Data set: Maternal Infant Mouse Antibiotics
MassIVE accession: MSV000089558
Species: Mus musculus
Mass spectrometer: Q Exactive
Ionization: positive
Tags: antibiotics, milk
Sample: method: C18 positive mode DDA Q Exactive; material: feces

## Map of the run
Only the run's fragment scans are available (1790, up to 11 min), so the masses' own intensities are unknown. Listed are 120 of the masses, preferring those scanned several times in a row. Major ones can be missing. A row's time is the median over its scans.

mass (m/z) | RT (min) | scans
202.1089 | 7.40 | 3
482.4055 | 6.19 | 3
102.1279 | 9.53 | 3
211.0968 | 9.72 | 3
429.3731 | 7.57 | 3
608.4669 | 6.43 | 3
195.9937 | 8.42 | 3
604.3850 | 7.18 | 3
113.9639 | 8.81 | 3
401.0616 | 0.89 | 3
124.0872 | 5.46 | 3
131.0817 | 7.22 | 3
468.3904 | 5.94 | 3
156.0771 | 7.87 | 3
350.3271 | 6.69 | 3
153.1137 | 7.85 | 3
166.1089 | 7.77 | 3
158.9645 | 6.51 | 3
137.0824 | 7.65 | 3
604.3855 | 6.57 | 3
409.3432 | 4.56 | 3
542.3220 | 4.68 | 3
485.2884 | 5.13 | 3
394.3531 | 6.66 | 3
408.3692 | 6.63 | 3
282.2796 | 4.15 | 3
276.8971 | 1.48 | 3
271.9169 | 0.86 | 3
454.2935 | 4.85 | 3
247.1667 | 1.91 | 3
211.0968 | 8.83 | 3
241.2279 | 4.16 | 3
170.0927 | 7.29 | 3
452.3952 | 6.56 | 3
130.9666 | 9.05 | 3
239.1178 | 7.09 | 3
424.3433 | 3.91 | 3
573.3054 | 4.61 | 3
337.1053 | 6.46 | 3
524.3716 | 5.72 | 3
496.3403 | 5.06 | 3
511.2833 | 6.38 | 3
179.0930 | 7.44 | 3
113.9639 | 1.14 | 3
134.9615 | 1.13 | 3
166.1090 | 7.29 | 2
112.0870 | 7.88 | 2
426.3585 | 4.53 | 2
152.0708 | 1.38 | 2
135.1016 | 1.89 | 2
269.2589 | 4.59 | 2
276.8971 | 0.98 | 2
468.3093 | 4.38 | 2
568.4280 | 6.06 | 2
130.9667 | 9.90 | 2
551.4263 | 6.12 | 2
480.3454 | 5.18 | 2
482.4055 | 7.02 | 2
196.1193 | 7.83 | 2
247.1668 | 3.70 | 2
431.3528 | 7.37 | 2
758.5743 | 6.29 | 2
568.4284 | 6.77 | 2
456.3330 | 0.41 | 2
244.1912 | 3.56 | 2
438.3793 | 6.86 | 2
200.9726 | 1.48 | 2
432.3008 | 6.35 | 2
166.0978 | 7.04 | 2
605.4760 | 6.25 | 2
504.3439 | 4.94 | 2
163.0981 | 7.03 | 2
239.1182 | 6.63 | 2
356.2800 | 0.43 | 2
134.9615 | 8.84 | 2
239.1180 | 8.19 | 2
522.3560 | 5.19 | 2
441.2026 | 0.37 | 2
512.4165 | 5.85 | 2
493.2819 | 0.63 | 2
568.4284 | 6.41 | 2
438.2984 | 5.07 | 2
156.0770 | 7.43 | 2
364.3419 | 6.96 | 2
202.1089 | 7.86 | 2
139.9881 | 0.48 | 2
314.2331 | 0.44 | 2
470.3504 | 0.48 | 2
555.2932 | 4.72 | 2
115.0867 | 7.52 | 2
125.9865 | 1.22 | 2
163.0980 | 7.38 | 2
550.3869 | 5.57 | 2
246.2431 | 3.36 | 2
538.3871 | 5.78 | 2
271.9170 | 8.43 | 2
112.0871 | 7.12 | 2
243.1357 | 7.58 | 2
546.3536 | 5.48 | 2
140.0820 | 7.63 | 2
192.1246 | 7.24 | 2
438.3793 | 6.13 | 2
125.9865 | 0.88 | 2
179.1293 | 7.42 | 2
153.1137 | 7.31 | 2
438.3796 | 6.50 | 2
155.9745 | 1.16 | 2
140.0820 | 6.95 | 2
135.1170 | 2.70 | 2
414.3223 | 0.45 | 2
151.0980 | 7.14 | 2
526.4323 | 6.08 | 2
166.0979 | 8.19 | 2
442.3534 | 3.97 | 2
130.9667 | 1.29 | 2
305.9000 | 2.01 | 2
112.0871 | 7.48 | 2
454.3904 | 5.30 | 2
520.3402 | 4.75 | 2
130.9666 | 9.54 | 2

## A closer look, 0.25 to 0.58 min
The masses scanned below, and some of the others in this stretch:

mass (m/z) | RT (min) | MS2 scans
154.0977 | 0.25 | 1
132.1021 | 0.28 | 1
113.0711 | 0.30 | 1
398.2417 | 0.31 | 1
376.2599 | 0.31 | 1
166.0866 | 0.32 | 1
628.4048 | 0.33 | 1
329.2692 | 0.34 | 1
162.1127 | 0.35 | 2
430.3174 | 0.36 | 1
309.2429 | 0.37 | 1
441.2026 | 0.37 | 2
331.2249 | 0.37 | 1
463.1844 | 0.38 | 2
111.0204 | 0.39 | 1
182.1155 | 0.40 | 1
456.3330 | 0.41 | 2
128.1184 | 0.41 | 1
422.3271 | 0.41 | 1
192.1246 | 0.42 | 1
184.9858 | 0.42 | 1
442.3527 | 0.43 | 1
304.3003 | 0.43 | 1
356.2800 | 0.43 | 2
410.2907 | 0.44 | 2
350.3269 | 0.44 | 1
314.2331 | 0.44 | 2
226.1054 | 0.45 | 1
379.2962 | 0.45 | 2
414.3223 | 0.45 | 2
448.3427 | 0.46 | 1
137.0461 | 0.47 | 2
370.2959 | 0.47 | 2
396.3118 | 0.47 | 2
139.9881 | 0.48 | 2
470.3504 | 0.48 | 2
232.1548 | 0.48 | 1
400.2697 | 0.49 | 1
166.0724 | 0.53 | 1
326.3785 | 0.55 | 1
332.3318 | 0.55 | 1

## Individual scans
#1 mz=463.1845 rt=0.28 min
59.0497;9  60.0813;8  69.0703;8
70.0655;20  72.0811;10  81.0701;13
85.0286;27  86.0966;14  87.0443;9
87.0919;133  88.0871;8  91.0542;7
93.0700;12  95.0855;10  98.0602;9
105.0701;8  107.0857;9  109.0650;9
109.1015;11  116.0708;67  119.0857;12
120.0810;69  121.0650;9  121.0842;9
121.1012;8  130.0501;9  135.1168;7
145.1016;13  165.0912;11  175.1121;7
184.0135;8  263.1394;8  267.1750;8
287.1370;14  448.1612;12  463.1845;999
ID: Likely Diferuloyl putrescine, COc1cc(C=CC(=O)NCCCCNC(=O)C=Cc2ccc(O)c(OC)c2)ccc1O (C24H28N2O6, [M+Na]+). Another ion of the same compound would help confirm this.
Peak formulas, by exact mass: 463.1845: precursor | 287.1370: C14H20N2NaO3+ loss of C10H8O3 | 267.1750: C19H23O+ loss of C5H5N2NaO5 | 263.1394: C14H19N2O3+ | 175.1121: C12H15O+ | 165.0912: C10H13O2+ | 145.1016: C11H13+ | 135.1168: C10H15+ | 130.0501: C5H8NO3+ | 121.1012: C9H13+ | 121.0650: C8H9O+ | 120.0810: C8H10N+ | 119.0857: C9H11+ | 116.0708: C5H10NO2+ | 109.1015: C8H13+ | 109.0650: C7H9O+ | 107.0857: C8H11+ | 105.0701: C8H9+ | 98.0602: C5H8NO+ | 95.0855: C7H11+ | 93.0700: C7H9+ | 91.0542: C7H7+ benzyl/tropylium | 87.0919: C4H11N2+ | 87.0443: C4H7O2+ | 86.0966: C5H12N+ | 85.0286: C4H5O2+ | 81.0701: C6H9+ | 72.0811: C4H10N+ | 70.0655: C4H8N+ | 69.0703: C5H9+ | 60.0813: C3H10N+ | 59.0497: C3H7O+

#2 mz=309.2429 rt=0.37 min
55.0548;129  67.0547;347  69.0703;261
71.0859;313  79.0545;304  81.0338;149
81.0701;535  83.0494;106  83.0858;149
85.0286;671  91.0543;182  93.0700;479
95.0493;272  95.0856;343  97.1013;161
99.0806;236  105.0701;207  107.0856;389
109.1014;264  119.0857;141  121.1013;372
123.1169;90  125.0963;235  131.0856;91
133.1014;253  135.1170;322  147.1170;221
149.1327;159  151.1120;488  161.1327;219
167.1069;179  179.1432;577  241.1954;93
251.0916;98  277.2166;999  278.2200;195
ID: Probably FA 18:3;O methyl ester, C19H32O3, as [M+H]+.
Peak formulas, by exact mass: 277.2166: C18H29O2+ loss of CH4O | 241.1954: C18H25+ | 179.1432: C12H19O+ loss of C7H14O2 | 167.1069: C10H15O2+ loss of C9H18O | 161.1327: C12H17+ loss of C7H16O3 | 151.1120: C10H15O+ loss of C9H18O2 | 149.1327: C11H17+ loss of C8H16O3 | 147.1170: C11H15+ loss of C8H18O3 | 135.1170: C10H15+ loss of C9H18O3 | 133.1014: C10H13+ loss of C9H20O3 | 131.0856: C10H11+ | 125.0963: C8H13O+ loss of C11H20O2 | 123.1169: C9H15+ loss of C10H18O3 | 121.1013: C9H13+ loss of C10H20O3 | 119.0857: C9H11+ loss of C10H22O3 | 109.1014: C8H13+ | 107.0856: C8H11+ | 105.0701: C8H9+ | 99.0806: C6H11O+ | 97.1013: C7H13+ | 95.0856: C7H11+ | 95.0493: C6H7O+ | 93.0700: C7H9+ | 91.0543: C7H7+ | 85.0286: C4H5O2+ | 83.0858: C6H11+ | 83.0494: C5H7O+ | 81.0701: C6H9+ | 81.0338: C5H5O+ | 79.0545: C6H7+ | 71.0859: C5H11+ | 69.0703: C5H9+ | 67.0547: C5H7+ | 55.0548: C4H7+

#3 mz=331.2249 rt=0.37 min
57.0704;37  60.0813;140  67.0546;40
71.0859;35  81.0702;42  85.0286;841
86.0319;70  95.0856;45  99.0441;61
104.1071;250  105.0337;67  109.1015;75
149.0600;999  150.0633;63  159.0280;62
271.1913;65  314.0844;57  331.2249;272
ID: Comes out with scan 2, and the two masses fit one molecule, C19H32O3, as [M+H]+ there and [M+Na]+ here. Tentatively the lipid FA 18:3;O methyl ester (C19H32O3, [M+Na]+). Another ion of the same compound would help confirm this.
Peak formulas, by exact mass: 331.2249: precursor | 149.0600: C9H9O2+ | 109.1015: C8H13+ | 105.0337: C7H5O+ | 99.0441: C5H7O2+ | 95.0856: C7H11+ | 85.0286: C4H5O2+ | 81.0702: C6H9+ | 67.0546: C5H7+

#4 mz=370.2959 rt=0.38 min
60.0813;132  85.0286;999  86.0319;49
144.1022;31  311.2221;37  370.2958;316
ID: Lipid: CAR 14:1 (C21H39NO4, [M+H]+).
Peak formulas, by exact mass: 370.2958: precursor | 85.0286: C4H5O2+ | 60.0813: C3H10N+

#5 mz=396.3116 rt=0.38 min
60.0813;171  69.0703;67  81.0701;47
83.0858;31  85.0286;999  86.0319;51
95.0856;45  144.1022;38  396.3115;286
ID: Ion formula C23H42NO4+; adduct and structure open. Class: Fatty Acyls.
Peak formulas, by exact mass: 396.3115: precursor | 95.0856: C7H11+ | 85.0286: C4H5O2+ | 81.0701: C6H9+ | 69.0703: C5H9+ | 60.0813: C3H10N+

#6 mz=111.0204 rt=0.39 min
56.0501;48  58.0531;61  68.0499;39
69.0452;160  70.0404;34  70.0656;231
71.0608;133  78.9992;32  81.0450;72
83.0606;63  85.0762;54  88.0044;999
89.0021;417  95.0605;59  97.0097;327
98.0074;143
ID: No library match. No formula scored well.

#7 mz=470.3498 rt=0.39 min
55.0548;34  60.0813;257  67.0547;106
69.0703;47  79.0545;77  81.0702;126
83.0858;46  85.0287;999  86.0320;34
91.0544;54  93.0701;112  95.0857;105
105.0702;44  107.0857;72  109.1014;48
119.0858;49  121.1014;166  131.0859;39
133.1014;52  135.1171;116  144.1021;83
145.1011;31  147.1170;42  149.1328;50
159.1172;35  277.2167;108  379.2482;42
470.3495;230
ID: Level 3: CAR 19:2;O2 | C26H47NO6 | [M+H]+. The places of the oxygens and of any double bond are not determined.
Peak formulas, by exact mass: 470.3495: precursor | 277.2167: C18H29O2+ loss of C8H19NO4 | 149.1328: C11H17+ | 147.1170: C11H15+ | 144.1021: C7H14NO2+ | 135.1171: C10H15+ | 133.1014: C10H13+ | 121.1014: C9H13+ | 119.0858: C9H11+ | 109.1014: C8H13+ | 107.0857: C8H11+ | 105.0702: C8H9+ | 95.0857: C7H11+ | 93.0701: C7H9+ | 91.0544: C7H7+ | 85.0287: C4H5O2+ | 83.0858: C6H11+ | 81.0702: C6H9+ | 79.0545: C6H7+ | 69.0703: C5H9+ | 67.0547: C5H7+ | 60.0813: C3H10N+

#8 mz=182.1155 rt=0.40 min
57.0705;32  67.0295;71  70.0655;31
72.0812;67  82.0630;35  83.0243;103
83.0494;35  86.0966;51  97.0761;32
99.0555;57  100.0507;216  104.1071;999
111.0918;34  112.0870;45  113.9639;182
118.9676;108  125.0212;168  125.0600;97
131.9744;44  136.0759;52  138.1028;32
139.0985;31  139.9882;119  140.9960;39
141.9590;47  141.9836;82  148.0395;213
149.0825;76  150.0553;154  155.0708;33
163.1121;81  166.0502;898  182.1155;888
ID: Best ion formula, uncertain: C8H17NNaO2+. Another ion of the same compound would help confirm this.

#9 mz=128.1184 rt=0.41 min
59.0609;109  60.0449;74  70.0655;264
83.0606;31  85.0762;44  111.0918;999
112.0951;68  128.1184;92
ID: Ion formula C6H14N3+; adduct and structure open.
Structure candidates for C6H13N3 [M+H]+, most likely first: 2-(2-methyl-4,5-dihydroimidazol-1-yl)ethanamine, CC1=NCCN1CCN, p=0.10 | not listed, p=0.90
Peak formulas, by exact mass: 128.1184: precursor | 111.0918: C6H11N2+ loss of NH3 | 85.0762: C4H9N2+ loss of C2H5N | 70.0655: C4H8N+ loss of C2H6N2 | 59.0609: C2H7N2+ loss of C4H7N

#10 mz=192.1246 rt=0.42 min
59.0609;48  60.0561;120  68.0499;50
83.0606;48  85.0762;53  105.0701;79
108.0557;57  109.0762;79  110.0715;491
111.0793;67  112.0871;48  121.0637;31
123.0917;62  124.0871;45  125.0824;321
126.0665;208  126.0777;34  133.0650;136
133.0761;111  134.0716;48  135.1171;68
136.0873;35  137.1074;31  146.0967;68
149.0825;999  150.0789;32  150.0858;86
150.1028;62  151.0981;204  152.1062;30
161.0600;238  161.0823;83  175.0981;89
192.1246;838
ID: Ion formula C9H14N5+; adduct and structure open.
Peak formulas, by exact mass: 192.1246: precursor | 175.0981: C9H11N4+ loss of NH3 | 161.0823: C8H9N4+ loss of CH5N | 151.0981: C7H11N4+ loss of C2H3N | 150.1028: C8H12N3+ loss of CH2N2 | 149.0825: C7H9N4+ loss of C2H5N | 134.0716: C7H8N3+ loss of C2H6N2 | 133.0761: C8H9N2+ loss of CH5N3 | 125.0824: C5H9N4+ loss of C4H5N | 124.0871: C6H10N3+ loss of C3H4N2 | 123.0917: C7H11N2+ loss of C2H3N3 | 112.0871: C5H10N3+ loss of C4H4N2 | 110.0715: C5H8N3+ loss of C4H6N2 | 109.0762: C6H9N2+ loss of C3H5N3 | 108.0557: C5H6N3+ loss of C4H8N2 | 85.0762: C4H9N2+ loss of C5H5N3 | 83.0606: C4H7N2+ loss of C5H7N3 | 68.0499: C4H6N+ loss of C5H8N4 | 59.0609: C2H7N2+ loss of C7H7N3

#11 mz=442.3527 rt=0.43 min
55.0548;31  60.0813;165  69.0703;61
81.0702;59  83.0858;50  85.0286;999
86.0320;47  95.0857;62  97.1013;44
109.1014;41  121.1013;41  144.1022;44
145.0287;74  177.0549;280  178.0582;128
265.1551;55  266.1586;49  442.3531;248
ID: Fragments are those of a acylcarnitine. Mass fits CAR 18:1;O, C25H47NO5, as [M+H]+.
Peak formulas, by exact mass: 442.3531: precursor | 177.0549: C10H9O3+ | 145.0287: C9H5O2+ | 144.1022: C7H14NO2+ | 121.1013: C9H13+ | 109.1014: C8H13+ | 97.1013: C7H13+ | 95.0857: C7H11+ | 85.0286: C4H5O2+ | 83.0858: C6H11+ | 81.0702: C6H9+ | 69.0703: C5H9+ | 60.0813: C3H10N+

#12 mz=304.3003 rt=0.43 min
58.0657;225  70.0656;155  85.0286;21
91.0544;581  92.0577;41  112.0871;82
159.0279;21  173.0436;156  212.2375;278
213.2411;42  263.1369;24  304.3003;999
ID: [M]+ of C21H38N: Benzododecinium, CCCCCCCCCCCC[N+](C)(C)Cc1ccccc1, or an isomer much like it. Class: Benzene and substituted derivatives.
Peak formulas, by exact mass: 304.3003: precursor | 212.2375: C14H30N+ loss of C7H8 | 91.0544: C7H7+ | 70.0656: C4H8N+ | 58.0657: C3H8N+

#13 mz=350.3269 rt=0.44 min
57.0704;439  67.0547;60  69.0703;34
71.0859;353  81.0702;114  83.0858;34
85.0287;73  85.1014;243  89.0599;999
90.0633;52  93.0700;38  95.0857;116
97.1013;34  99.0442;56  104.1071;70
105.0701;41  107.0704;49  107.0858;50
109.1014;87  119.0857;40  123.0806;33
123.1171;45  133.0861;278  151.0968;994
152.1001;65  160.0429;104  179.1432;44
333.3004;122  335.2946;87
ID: [M+NH4]+ of C19H40O4; a weak lead is 2-[2-(2-tridecoxyethoxy)ethoxy]ethanol, CCCCCCCCCCCCCOCCOCCOCCO or something close to it.
Peak formulas, by exact mass: 333.3004: C19H41O4+ loss of NH3 | 179.1432: C12H19O+ | 151.0968: C6H15O4+ loss of C13H29N | 123.1171: C9H15+ | 119.0857: C9H11+ | 109.1014: C8H13+ | 107.0858: C8H11+ | 107.0704: C4H11O3+ | 105.0701: C8H9+ | 99.0442: C5H7O2+ | 95.0857: C7H11+ | 85.1014: C6H13+ | 85.0287: C4H5O2+ | 81.0702: C6H9+ | 71.0859: C5H11+ | 67.0547: C5H7+ | 57.0704: C4H9+

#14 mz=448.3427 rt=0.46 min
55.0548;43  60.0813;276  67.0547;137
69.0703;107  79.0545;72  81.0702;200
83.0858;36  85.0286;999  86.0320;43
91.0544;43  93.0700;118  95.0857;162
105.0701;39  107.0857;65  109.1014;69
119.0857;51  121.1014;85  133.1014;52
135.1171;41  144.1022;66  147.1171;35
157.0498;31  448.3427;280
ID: [M+H]+ of CAR 20:4, C27H45NO4; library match, given at the level the spectrum supports.
Peak formulas, by exact mass: 448.3427: precursor | 157.0498: C7H9O4+ | 147.1171: C11H15+ | 144.1022: C7H14NO2+ | 135.1171: C10H15+ | 133.1014: C10H13+ | 121.1014: C9H13+ | 119.0857: C9H11+ | 109.1014: C8H13+ | 107.0857: C8H11+ | 105.0701: C8H9+ | 95.0857: C7H11+ | 93.0700: C7H9+ | 91.0544: C7H7+ | 85.0286: C4H5O2+ | 83.0858: C6H11+ | 81.0702: C6H9+ | 79.0545: C6H7+ | 69.0703: C5H9+ | 67.0547: C5H7+ | 60.0813: C3H10N+ | 55.0548: C4H7+

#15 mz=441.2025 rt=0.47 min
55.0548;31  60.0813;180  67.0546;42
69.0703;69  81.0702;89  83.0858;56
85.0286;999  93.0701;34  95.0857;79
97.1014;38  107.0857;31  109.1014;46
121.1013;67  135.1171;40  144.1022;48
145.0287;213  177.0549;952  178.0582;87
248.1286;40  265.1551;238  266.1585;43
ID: Appears at about the same time as scan 1, and together they fit one molecule, C24H28N2O6, as [M+Na]+ there and [M+H]+ here. [M+H]+ of C24H28N2O6; probably Diferuloyl putrescine, COc1cc(C=CC(=O)NCCCCNC(=O)C=Cc2ccc(O)c(OC)c2)ccc1O or a near isomer.
Structure candidates for C24H28N2O6 [M+H]+, most likely first: Diferuloyl putrescine, COc1cc(C=CC(=O)NCCCCNC(=O)C=Cc2ccc(O)c(OC)c2)ccc1O, p=0.46 | not listed, p=0.54
Peak formulas, by exact mass: 265.1551: C14H21N2O3+ loss of C10H8O3 | 248.1286: C14H18NO3+ loss of C10H11NO3 | 177.0549: C10H9O3+ | 145.0287: C9H5O2+ | 144.1022: C7H14NO2+ | 135.1171: C10H15+ | 121.1013: C9H13+ | 109.1014: C8H13+ | 95.0857: C7H11+ | 85.0286: C4H5O2+ | 83.0858: C6H11+ | 81.0702: C6H9+ | 69.0703: C5H9+ | 67.0546: C5H7+ | 60.0813: C3H10N+

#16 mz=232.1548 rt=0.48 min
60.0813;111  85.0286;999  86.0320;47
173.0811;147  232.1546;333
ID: CAR 4:0, C11H21NO4, [M+H]+ (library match).
Peak formulas, by exact mass: 232.1546: precursor | 173.0811: C8H13O4+ loss of C3H9N | 85.0286: C4H5O2+ loss of C7H17NO2 | 60.0813: C3H10N+ loss of C8H12O4

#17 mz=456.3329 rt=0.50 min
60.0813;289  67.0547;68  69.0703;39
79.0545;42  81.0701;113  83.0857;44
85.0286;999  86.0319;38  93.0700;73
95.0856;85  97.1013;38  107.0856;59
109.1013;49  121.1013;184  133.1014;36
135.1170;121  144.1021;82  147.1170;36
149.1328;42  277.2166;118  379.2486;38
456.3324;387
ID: Lipid: CAR 18:2;O2 (C25H45NO6, [M+H]+).
Peak formulas, by exact mass: 456.3324: precursor | 277.2166: C18H29O2+ loss of C7H17NO4 | 149.1328: C11H17+ | 144.1021: C7H14NO2+ | 135.1170: C10H15+ | 121.1013: C9H13+ | 109.1013: C8H13+ | 107.0856: C8H11+ | 95.0856: C7H11+ | 93.0700: C7H9+ | 85.0286: C4H5O2+ | 83.0857: C6H11+ | 81.0701: C6H9+ | 79.0545: C6H7+ | 67.0547: C5H7+ | 60.0813: C3H10N+

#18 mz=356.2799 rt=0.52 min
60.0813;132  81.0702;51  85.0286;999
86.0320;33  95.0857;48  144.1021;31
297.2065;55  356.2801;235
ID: Level 3: CAR 13:1 | C20H37NO4 | [M+H]+. Double-bond position and branching are not determined.
Peak formulas, by exact mass: 356.2801: precursor | 297.2065: C17H29O4+ loss of C3H9N | 95.0857: C7H11+ | 85.0286: C4H5O2+ | 81.0702: C6H9+ | 60.0813: C3H10N+

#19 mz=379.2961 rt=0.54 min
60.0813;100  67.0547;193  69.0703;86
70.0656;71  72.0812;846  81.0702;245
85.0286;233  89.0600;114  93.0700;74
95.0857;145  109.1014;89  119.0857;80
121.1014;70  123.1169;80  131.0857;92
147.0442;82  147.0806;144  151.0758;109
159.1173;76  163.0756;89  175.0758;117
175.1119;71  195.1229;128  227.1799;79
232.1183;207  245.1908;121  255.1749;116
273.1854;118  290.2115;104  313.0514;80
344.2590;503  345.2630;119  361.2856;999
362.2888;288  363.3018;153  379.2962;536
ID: C22H39N2O3+; most likely C22H38N2O3 as [M+H]+. No structure assigned.
Peak formulas, by exact mass: 379.2962: precursor | 361.2856: C22H37N2O2+ loss of H2O | 344.2590: C22H34NO2+ loss of H2O + NH3 | 290.2115: C18H28NO2+ loss of C4H11NO | 245.1908: C17H25O+ loss of C5H14N2O2 | 175.1119: C12H15O+ | 175.0758: C11H11O2+ | 163.0756: C10H11O2+ | 159.1173: C12H15+ | 151.0758: C9H11O2+ | 147.0806: C10H11O+ | 147.0442: C9H7O2+ | 131.0857: C10H11+ | 123.1169: C9H15+ | 121.1014: C9H13+ | 119.0857: C9H11+ | 109.1014: C8H13+ | 95.0857: C7H11+ | 93.0700: C7H9+ | 85.0286: C4H5O2+ | 81.0702: C6H9+ | 72.0812: C4H10N+ | 70.0656: C4H8N+ | 69.0703: C5H9+ | 67.0547: C5H7+ | 60.0813: C3H10N+

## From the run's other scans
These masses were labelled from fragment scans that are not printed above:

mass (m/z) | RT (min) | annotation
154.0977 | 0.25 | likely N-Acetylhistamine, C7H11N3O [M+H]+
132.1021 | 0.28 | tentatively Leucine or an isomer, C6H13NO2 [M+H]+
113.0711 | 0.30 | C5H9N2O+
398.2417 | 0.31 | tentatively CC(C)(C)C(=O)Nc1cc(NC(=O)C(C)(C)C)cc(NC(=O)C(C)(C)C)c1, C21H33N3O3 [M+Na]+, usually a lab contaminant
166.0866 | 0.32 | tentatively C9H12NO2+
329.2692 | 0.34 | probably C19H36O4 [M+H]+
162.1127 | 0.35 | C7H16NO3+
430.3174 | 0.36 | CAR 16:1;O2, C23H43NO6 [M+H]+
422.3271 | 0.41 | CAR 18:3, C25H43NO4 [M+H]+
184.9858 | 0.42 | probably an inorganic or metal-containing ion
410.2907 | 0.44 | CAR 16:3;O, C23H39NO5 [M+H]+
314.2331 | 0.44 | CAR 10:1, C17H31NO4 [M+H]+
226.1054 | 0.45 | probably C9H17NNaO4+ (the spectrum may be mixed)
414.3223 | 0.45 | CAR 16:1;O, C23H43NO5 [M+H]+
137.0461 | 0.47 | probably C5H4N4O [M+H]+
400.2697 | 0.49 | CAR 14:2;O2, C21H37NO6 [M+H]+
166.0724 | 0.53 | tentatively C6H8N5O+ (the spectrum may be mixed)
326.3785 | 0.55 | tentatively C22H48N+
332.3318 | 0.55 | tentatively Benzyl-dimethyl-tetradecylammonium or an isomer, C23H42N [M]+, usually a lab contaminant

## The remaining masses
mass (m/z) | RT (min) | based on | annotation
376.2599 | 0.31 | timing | probably [M+H]+ of the molecule that gives 398.2417 (C21H33N3O3), usually a lab contaminant
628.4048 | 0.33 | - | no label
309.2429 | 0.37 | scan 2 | likely FA 18:3;O methyl ester, C19H32O3 [M+H]+
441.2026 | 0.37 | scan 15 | likely Diferuloyl putrescine or an isomer, C24H28N2O6 [M+H]+
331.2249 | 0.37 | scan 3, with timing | probably [M+Na]+ of the molecule that gives 309.2429 (likely FA 18:3;O methyl ester)
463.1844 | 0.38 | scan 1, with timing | probably [M+Na]+ of the molecule that gives 441.2026 (likely Diferuloyl putrescine or an isomer)
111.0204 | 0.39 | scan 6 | no label
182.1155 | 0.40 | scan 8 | tentatively C8H17NNaO2+
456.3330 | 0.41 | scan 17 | CAR 18:2;O2, C25H45NO6 [M+H]+
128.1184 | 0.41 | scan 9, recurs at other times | C6H14N3+ (perhaps background, or a peak's tail)
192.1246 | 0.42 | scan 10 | C9H14N5+
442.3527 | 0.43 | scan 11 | CAR 18:1;O, C25H47NO5 [M+H]+
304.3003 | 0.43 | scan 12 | Benzododecinium or an isomer, C21H38N [M]+, usually a lab contaminant
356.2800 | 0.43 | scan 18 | CAR 13:1, C20H37NO4 [M+H]+
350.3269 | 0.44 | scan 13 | tentatively 2-[2-(2-tridecoxyethoxy)ethoxy]ethanol or an isomer, C19H40O4 [M+NH4]+, usually a lab contaminant
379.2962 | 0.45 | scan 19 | probably C22H38N2O3 [M+H]+
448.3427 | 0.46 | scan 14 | putatively CAR 20:4, C27H45NO4 [M+H]+
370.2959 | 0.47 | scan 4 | CAR 14:1, C21H39NO4 [M+H]+
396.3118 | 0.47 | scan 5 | C23H42NO4+
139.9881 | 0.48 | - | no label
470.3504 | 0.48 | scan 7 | CAR 19:2;O2, C26H47NO6 [M+H]+
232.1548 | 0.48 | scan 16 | putatively CAR 4:0, C11H21NO4 [M+H]+

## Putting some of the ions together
- At 0.31 min, 2 masses probably come from one molecule, tentatively CC(C)(C)C(=O)Nc1cc(NC(=O)C(C)(C)C)cc(NC(=O)C(C)(C)C)c1 (C21H33N3O3), usually a lab contaminant: 398.2417 [M+Na]+ and 376.2599 [M+H]+.
- At 0.37 min, 2 masses probably come from one molecule, likely FA 18:3;O methyl ester (C19H32O3): 309.2429 [M+H]+ and 331.2249 [M+Na]+.
- At 0.37 min, 2 masses probably come from one molecule, likely Diferuloyl putrescine or an isomer (C24H28N2O6): 441.2026 [M+H]+ and 463.1844 [M+Na]+.